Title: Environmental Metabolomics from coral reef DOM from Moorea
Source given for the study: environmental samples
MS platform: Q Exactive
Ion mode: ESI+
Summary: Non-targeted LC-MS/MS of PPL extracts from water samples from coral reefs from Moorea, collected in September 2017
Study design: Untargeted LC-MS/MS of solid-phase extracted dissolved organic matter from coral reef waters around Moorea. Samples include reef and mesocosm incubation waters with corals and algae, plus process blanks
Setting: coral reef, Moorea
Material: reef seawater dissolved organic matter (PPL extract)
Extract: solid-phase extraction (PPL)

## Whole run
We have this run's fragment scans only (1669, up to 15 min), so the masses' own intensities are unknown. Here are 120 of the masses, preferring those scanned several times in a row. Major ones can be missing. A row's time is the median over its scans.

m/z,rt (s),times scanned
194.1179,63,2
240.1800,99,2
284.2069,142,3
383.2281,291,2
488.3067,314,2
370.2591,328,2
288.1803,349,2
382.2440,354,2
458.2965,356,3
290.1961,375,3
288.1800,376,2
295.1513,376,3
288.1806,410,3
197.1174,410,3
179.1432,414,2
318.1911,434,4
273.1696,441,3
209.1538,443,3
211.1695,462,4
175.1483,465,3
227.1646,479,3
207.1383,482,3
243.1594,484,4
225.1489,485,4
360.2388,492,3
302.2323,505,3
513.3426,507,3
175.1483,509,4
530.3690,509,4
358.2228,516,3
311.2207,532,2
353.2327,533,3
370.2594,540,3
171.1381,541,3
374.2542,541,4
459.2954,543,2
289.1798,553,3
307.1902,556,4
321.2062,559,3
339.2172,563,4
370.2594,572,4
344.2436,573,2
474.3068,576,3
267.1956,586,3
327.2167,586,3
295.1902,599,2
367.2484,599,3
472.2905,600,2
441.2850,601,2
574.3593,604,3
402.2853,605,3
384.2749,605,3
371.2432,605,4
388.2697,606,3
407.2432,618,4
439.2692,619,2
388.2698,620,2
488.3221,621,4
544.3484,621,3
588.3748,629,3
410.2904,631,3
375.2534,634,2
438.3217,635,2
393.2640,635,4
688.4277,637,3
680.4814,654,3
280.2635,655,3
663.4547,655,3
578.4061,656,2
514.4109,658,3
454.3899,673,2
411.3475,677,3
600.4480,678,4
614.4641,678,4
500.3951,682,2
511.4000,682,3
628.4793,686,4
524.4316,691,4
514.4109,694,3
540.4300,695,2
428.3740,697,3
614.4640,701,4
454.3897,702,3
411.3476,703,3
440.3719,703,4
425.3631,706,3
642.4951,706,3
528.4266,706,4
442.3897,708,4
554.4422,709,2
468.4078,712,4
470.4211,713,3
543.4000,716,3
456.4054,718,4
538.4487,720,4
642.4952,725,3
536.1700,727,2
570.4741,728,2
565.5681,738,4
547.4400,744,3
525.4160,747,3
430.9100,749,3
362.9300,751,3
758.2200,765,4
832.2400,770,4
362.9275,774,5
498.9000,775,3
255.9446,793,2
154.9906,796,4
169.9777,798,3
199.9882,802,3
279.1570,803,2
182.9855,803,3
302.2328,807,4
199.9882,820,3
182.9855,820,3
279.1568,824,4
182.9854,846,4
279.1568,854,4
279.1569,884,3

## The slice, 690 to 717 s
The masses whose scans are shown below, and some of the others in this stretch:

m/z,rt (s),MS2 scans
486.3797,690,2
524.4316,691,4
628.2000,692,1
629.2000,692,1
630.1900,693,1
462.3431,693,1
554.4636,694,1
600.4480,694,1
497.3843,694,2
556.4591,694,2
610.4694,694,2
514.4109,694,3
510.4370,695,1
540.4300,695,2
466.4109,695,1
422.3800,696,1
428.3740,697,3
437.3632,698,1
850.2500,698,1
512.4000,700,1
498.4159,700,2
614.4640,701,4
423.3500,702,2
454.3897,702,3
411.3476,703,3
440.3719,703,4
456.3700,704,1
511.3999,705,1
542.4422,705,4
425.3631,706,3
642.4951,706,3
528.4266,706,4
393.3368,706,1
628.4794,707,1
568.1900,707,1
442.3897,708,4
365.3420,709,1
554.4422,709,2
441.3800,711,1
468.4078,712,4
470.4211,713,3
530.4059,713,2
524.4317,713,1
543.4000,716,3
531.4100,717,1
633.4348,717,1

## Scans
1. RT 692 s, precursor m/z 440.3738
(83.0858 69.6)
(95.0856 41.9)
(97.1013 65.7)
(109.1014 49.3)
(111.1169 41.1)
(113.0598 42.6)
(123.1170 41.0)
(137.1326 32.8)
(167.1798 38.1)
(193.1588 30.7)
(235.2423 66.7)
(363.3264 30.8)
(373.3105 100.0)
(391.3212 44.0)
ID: Fragments: 391.3212 C25H43O3+, 373.3105 C25H41O2+, 235.2423 C17H31+, 109.1014 C8H13+, 97.1013 C7H13+, 83.0858 C6H11+. The ion is C26H50NO4+. Confidence 0.98.

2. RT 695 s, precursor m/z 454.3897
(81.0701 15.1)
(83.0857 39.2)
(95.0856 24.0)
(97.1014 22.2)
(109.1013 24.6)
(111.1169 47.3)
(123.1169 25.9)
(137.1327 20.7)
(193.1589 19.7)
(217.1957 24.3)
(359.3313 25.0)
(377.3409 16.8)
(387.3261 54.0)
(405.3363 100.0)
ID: Fragment formulas: 405.3363 C26H45O3+, 387.3261 C26H43O2+. The ion is C27H52NO4+. Confidence 1.00.

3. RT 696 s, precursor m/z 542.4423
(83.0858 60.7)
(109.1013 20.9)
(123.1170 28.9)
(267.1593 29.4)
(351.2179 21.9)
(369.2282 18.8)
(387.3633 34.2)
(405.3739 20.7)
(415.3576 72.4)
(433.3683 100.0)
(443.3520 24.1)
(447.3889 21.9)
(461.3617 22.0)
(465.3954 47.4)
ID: C31H60NO6+; most likely C31H56O6 as [M+NH4]+. No structure assigned. Confidence 0.95. Class: Fatty Acyls.

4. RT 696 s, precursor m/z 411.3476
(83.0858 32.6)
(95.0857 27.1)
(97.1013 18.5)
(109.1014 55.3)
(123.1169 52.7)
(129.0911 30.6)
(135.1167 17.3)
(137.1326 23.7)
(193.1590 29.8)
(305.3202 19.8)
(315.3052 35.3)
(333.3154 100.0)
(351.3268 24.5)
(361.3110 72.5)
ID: Assigned product ions: 361.3110 C24H41O2+, 333.3154 C23H41O+, 315.3052 C23H39+, 129.0911 C7H13O2+, 109.1014 C8H13+, 83.0858 C6H11+. C25H47O4+; most likely C25H46O4 as [M+H]+. No structure assigned. Confidence 0.70.

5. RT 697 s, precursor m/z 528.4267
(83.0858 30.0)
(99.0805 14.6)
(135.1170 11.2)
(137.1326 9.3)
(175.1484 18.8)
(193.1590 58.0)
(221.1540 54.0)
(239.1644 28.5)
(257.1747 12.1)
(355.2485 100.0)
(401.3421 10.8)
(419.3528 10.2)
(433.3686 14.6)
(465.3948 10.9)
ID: C30H58NO6+; most likely C30H54O6 as [M+NH4]+. No structure assigned. Confidence 0.86.

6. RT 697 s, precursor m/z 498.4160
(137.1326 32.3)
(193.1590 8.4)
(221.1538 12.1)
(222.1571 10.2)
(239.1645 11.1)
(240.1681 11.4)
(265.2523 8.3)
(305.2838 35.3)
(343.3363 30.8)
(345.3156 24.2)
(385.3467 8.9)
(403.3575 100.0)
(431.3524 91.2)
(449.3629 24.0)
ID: C29H56NO5+; most likely C29H52O5 as [M+NH4]+. No structure assigned. Confidence 0.97.

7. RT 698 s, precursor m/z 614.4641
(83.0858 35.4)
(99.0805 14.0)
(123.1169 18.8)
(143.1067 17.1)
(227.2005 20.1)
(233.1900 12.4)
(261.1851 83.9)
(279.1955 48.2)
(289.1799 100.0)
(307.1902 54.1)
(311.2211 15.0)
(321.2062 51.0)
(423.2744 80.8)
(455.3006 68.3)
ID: C34H64NO8+; most likely C34H60O8 as [M+NH4]+. No structure assigned. This scan alone may not settle the call. Confidence 0.87.

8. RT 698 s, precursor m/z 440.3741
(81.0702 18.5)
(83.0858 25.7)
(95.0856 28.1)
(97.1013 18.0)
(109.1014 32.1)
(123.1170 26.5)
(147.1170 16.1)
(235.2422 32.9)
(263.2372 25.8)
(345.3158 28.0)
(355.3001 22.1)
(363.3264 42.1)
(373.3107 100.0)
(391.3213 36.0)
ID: The ion is C26H50NO4+. Confidence 0.98.

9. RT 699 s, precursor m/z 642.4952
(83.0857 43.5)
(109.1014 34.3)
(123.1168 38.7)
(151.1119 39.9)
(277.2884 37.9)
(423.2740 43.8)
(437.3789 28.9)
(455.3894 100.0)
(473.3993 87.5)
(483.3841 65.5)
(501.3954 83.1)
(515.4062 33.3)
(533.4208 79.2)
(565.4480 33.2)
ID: Fragment formulas: 565.4480 C34H61O6+, 533.4208 C33H57O5+, 277.2884 C20H37+, 109.1014 C8H13+, 83.0857 C6H11+. The ion is C36H68NO8+. Confidence 0.91.

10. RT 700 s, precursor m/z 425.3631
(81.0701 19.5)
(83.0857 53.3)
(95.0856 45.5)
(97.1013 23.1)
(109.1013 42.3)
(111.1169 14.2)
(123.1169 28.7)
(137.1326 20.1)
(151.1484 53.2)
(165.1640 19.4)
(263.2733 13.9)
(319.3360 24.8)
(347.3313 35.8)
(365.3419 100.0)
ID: The ion is C26H49O4+. Confidence 0.99.

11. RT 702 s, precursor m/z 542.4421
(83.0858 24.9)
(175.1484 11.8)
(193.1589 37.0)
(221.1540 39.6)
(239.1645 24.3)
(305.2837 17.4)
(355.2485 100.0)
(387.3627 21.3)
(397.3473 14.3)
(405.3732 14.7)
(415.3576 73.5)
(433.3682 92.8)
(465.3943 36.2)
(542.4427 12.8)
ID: C31H60NO6+; most likely C31H56O6 as [M+NH4]+. No structure assigned. Confidence 0.94. Class: Fatty Acyls.

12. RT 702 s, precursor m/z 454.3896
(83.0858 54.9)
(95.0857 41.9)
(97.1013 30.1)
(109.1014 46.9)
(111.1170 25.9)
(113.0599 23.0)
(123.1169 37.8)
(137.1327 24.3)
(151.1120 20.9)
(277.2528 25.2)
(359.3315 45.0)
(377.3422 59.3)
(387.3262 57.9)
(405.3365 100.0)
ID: Assigned product ions: 405.3365 C26H45O3+, 387.3262 C26H43O2+, 377.3422 C25H45O2+, 83.0858 C6H11+. The ion is C27H52NO4+. Confidence 1.00.

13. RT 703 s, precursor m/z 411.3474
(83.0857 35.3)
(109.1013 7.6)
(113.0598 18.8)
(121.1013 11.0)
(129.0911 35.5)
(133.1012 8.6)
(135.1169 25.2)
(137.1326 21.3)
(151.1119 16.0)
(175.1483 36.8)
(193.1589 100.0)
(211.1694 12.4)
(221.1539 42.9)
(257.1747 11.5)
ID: Fragments: 221.1539 C14H21O2+, 193.1589 C13H21O+, 175.1483 C13H19+, 137.1326 C10H17+, 129.0911 C7H13O2+, 83.0857 C6H11+. The ion is C25H47O4+. Confidence 0.97.

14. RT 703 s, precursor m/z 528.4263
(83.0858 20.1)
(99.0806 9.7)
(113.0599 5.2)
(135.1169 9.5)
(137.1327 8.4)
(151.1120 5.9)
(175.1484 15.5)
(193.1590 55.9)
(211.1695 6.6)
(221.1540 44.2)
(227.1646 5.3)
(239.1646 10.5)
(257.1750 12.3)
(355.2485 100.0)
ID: C30H58NO6+; most likely C30H54O6 as [M+NH4]+. No structure assigned. Confidence 0.86.

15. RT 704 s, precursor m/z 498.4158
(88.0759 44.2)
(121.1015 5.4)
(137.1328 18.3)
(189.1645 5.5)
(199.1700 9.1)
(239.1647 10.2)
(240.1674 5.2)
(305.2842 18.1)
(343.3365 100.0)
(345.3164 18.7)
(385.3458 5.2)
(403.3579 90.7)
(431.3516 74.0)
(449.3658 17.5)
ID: Fragments: 431.3516 C28H47O3+, 403.3579 C27H47O2+, 305.2842 C21H37O+, 137.1328 C10H17+. The ion is C29H56NO5+. Confidence 0.99.

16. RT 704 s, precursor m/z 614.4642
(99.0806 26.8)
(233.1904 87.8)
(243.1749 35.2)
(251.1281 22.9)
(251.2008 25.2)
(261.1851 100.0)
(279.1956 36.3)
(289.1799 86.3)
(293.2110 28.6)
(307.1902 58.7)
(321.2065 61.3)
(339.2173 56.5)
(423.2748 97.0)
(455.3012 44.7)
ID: C34H64NO8+; most likely C34H60O8 as [M+NH4]+. No structure assigned. This scan alone may not settle the call. Confidence 0.70.

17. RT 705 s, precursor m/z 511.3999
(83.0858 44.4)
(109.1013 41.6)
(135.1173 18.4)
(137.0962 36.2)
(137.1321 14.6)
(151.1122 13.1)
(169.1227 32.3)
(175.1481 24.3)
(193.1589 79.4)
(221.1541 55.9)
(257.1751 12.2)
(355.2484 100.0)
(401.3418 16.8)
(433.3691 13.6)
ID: Comes out with scan 5, and together they fit one molecule, C30H54O6, as [M+NH4]+ there and [M+H]+ here. So this ion is probably C30H55O6+.
Possible structures for C30H54O6 [M+H]+ (probability): CC(C)=CCCC(C)(O)C1CCC(C)(C(O)CCC(O)C2(C)CCC(C(C)(O)CCC=C(C)C)O2)O1 (0.07) | ekeberin D4, CC(=CCCC=C(C)CCC(O)C1(C)CCC(C(C)(C)O)O1)CCC(O)C1(C)CCC(C(C)(C)O)O1 (0.03) | something else (0.90)

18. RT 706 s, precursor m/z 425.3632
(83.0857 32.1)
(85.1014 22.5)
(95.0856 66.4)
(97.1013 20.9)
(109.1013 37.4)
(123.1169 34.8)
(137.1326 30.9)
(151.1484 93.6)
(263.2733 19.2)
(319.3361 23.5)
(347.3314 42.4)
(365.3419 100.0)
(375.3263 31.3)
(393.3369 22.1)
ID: Assigned ions: 365.3419 C24H45O2+, 151.1484 C11H19+, 95.0856 C7H11+. C26H49O4+; most likely C26H48O4 as [M+H]+. No structure assigned. Confidence 0.95.

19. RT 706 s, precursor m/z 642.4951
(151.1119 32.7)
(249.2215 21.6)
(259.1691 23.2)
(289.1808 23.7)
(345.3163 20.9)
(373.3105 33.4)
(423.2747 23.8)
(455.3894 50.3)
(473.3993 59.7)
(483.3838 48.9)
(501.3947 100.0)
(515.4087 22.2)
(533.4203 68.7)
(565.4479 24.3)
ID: C36H68NO8+; most likely C36H64O8 as [M+NH4]+. No structure assigned. This scan alone may not settle the call. Confidence 0.78.

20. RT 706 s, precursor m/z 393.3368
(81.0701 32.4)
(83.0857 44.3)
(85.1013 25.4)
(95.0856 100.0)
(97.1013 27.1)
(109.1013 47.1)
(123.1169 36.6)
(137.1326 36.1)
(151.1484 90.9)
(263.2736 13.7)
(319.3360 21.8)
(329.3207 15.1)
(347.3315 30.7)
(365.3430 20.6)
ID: Peaks explained: 151.1484 C11H19+, 109.1013 C8H13+, 95.0856 C7H11+. The ion is C25H45O3+. Confidence 0.98.

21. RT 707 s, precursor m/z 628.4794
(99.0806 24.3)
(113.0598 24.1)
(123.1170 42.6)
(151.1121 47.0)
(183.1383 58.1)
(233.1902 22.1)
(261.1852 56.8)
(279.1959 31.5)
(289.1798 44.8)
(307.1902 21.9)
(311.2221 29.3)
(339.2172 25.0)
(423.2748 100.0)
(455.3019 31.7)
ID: Fragments: 455.3019 C25H43O7+, 289.1798 C18H25O3+, 261.1852 C17H25O2+, 183.1383 C11H19O2+. C35H66NO8+; most likely C35H62O8 as [M+NH4]+. No structure assigned. Confidence 0.82.

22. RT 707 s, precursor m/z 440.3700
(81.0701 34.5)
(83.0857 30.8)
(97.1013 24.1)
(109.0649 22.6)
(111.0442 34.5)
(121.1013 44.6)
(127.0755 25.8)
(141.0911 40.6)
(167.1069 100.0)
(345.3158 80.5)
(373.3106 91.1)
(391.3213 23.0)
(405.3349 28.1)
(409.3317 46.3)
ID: Fragments with one fitting formula: 141.0911 C8H13O2+, 127.0755 C7H11O2+, 111.0442 C6H7O2+, 83.0857 C6H11+, 81.0701 C6H9+.

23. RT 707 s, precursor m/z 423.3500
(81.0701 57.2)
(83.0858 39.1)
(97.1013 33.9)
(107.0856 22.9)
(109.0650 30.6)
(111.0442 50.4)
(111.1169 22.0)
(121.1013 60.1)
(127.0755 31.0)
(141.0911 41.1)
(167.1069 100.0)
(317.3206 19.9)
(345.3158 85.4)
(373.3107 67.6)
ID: Fragments with one fitting formula: 141.0911 C8H13O2+, 111.0442 C6H7O2+, 97.1013 C7H13+, 83.0858 C6H11+, 81.0701 C6H9+.

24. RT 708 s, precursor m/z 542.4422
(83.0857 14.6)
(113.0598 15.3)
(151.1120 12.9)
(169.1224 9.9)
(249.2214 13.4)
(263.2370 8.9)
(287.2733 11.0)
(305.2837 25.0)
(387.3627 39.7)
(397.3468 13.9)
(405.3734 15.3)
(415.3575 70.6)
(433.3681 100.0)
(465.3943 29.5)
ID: C31H60NO6+; most likely C31H56O6 as [M+NH4]+. No structure assigned. Confidence 0.97. Class: Fatty Acyls.

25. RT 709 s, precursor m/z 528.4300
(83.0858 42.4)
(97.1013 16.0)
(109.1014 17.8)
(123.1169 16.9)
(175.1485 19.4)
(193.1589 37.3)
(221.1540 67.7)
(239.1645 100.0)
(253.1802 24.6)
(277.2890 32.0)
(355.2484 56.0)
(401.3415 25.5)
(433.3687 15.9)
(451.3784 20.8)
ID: Fragments with one fitting formula: 109.1014 C8H13+, 97.1013 C7H13+, 83.0858 C6H11+.

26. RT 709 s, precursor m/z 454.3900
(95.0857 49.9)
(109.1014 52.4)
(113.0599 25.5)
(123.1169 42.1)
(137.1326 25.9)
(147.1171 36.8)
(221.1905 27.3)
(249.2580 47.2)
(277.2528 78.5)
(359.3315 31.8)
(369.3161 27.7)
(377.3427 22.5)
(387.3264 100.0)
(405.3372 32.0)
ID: The ion is C27H52NO4+. Confidence 1.00.

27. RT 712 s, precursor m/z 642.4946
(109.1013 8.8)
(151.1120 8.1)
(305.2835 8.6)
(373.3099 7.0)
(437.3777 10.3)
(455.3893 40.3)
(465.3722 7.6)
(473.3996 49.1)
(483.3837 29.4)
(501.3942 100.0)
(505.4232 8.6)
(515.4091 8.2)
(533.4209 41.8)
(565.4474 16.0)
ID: Assigned ions: 565.4474 C34H61O6+, 533.4209 C33H57O5+, 109.1013 C8H13+. C36H68NO8+; most likely C36H64O8 as [M+NH4]+. No structure assigned. Some main peaks are unassigned, so the spectrum may be mixed.

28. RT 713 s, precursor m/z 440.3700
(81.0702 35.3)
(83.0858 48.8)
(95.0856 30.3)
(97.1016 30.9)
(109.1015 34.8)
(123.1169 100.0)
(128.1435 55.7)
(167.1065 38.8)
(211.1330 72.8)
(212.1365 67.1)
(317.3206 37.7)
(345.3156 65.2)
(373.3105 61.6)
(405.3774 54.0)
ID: Fragments with one fitting formula: 128.1435 C8H18N+, 109.1015 C8H13+, 97.1016 C7H13+, 83.0858 C6H11+, 81.0702 C6H9+.

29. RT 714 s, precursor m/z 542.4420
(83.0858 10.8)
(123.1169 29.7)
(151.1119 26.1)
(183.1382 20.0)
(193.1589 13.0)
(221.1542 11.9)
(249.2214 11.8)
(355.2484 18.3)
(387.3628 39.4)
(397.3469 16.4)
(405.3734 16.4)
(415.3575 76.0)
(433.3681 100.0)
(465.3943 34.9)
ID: Peaks explained: 465.3943 C29H53O4+, 433.3681 C28H49O3+, 415.3575 C28H47O2+, 183.1382 C11H19O2+. C31H60NO6+; most likely C31H56O6 as [M+NH4]+. No structure assigned. Confidence 0.96. Class: Fatty Acyls.

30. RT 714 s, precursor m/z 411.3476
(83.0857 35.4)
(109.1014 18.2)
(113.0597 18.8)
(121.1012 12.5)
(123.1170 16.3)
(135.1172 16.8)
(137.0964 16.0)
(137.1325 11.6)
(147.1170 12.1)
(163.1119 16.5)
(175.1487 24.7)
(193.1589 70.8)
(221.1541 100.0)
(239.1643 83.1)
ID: Peaks explained: 239.1643 C14H23O3+, 221.1541 C14H21O2+, 193.1589 C13H21O+, 175.1487 C13H19+, 113.0597 C6H9O2+, 83.0857 C6H11+. The ion is C25H47O4+. Confidence 0.97.

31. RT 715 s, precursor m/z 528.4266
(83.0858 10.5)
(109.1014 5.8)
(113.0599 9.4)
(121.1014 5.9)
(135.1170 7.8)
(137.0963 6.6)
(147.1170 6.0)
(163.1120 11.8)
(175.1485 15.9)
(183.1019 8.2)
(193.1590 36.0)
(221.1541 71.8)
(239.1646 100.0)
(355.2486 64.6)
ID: Fragments: 239.1646 C14H23O3+, 221.1541 C14H21O2+. The ion is C30H58NO6+. Confidence 0.98.

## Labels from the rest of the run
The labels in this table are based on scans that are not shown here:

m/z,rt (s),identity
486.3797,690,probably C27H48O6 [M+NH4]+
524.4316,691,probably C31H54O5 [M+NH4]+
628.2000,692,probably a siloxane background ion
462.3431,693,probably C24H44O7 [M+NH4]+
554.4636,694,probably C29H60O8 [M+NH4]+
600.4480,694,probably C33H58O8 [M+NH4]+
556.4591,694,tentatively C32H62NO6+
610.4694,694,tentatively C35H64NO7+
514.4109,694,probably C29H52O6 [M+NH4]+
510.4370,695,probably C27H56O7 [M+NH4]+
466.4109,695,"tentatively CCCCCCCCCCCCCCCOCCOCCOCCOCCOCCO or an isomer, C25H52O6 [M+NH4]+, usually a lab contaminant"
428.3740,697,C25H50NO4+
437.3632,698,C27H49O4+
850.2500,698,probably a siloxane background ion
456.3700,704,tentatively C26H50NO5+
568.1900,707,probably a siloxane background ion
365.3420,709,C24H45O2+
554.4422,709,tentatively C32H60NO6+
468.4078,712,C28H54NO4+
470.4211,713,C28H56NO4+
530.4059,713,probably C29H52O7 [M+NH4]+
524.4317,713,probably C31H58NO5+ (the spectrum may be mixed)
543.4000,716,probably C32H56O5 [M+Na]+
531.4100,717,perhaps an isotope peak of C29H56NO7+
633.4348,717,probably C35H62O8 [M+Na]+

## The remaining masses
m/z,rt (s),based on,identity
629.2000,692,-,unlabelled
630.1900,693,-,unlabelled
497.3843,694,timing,probably [M+H]+ of the molecule that gives 514.4109 (C29H52O6)
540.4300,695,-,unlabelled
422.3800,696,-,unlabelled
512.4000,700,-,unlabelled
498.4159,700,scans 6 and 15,probably C29H52O5 [M+NH4]+
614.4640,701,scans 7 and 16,probably C34H60O8 [M+NH4]+
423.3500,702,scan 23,unlabelled
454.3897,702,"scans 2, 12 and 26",C27H52NO4+
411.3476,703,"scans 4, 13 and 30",probably C25H46O4 [M+H]+
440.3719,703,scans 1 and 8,C26H50NO4+
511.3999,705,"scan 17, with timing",probably [M+H]+ of the molecule that gives 528.4266 (C30H54O6)
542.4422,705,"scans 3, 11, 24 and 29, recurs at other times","probably C31H56O6 [M+NH4]+ (perhaps background, or a peak's tail)"
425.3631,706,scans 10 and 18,probably C26H48O4 [M+H]+
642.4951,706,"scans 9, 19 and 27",probably C36H64O8 [M+NH4]+
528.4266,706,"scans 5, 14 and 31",probably C30H54O6 [M+NH4]+
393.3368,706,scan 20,C25H45O3+
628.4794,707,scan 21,probably C35H62O8 [M+NH4]+
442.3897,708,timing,probably [M+NH4]+ of the molecule that gives 425.3631 (C26H48O4)
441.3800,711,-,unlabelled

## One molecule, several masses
- At 694 s, 2 masses probably come from one molecule, C29H52O6: 514.4109 [M+NH4]+ and 497.3843 [M+H]+.
- At 706 s, 2 masses probably come from one molecule, C26H48O4: 425.3631 [M+H]+ and 442.3897 [M+NH4]+.
- At 706 s, 2 masses probably come from one molecule, C30H54O6: 528.4266 [M+NH4]+ and 511.3999 [M+H]+.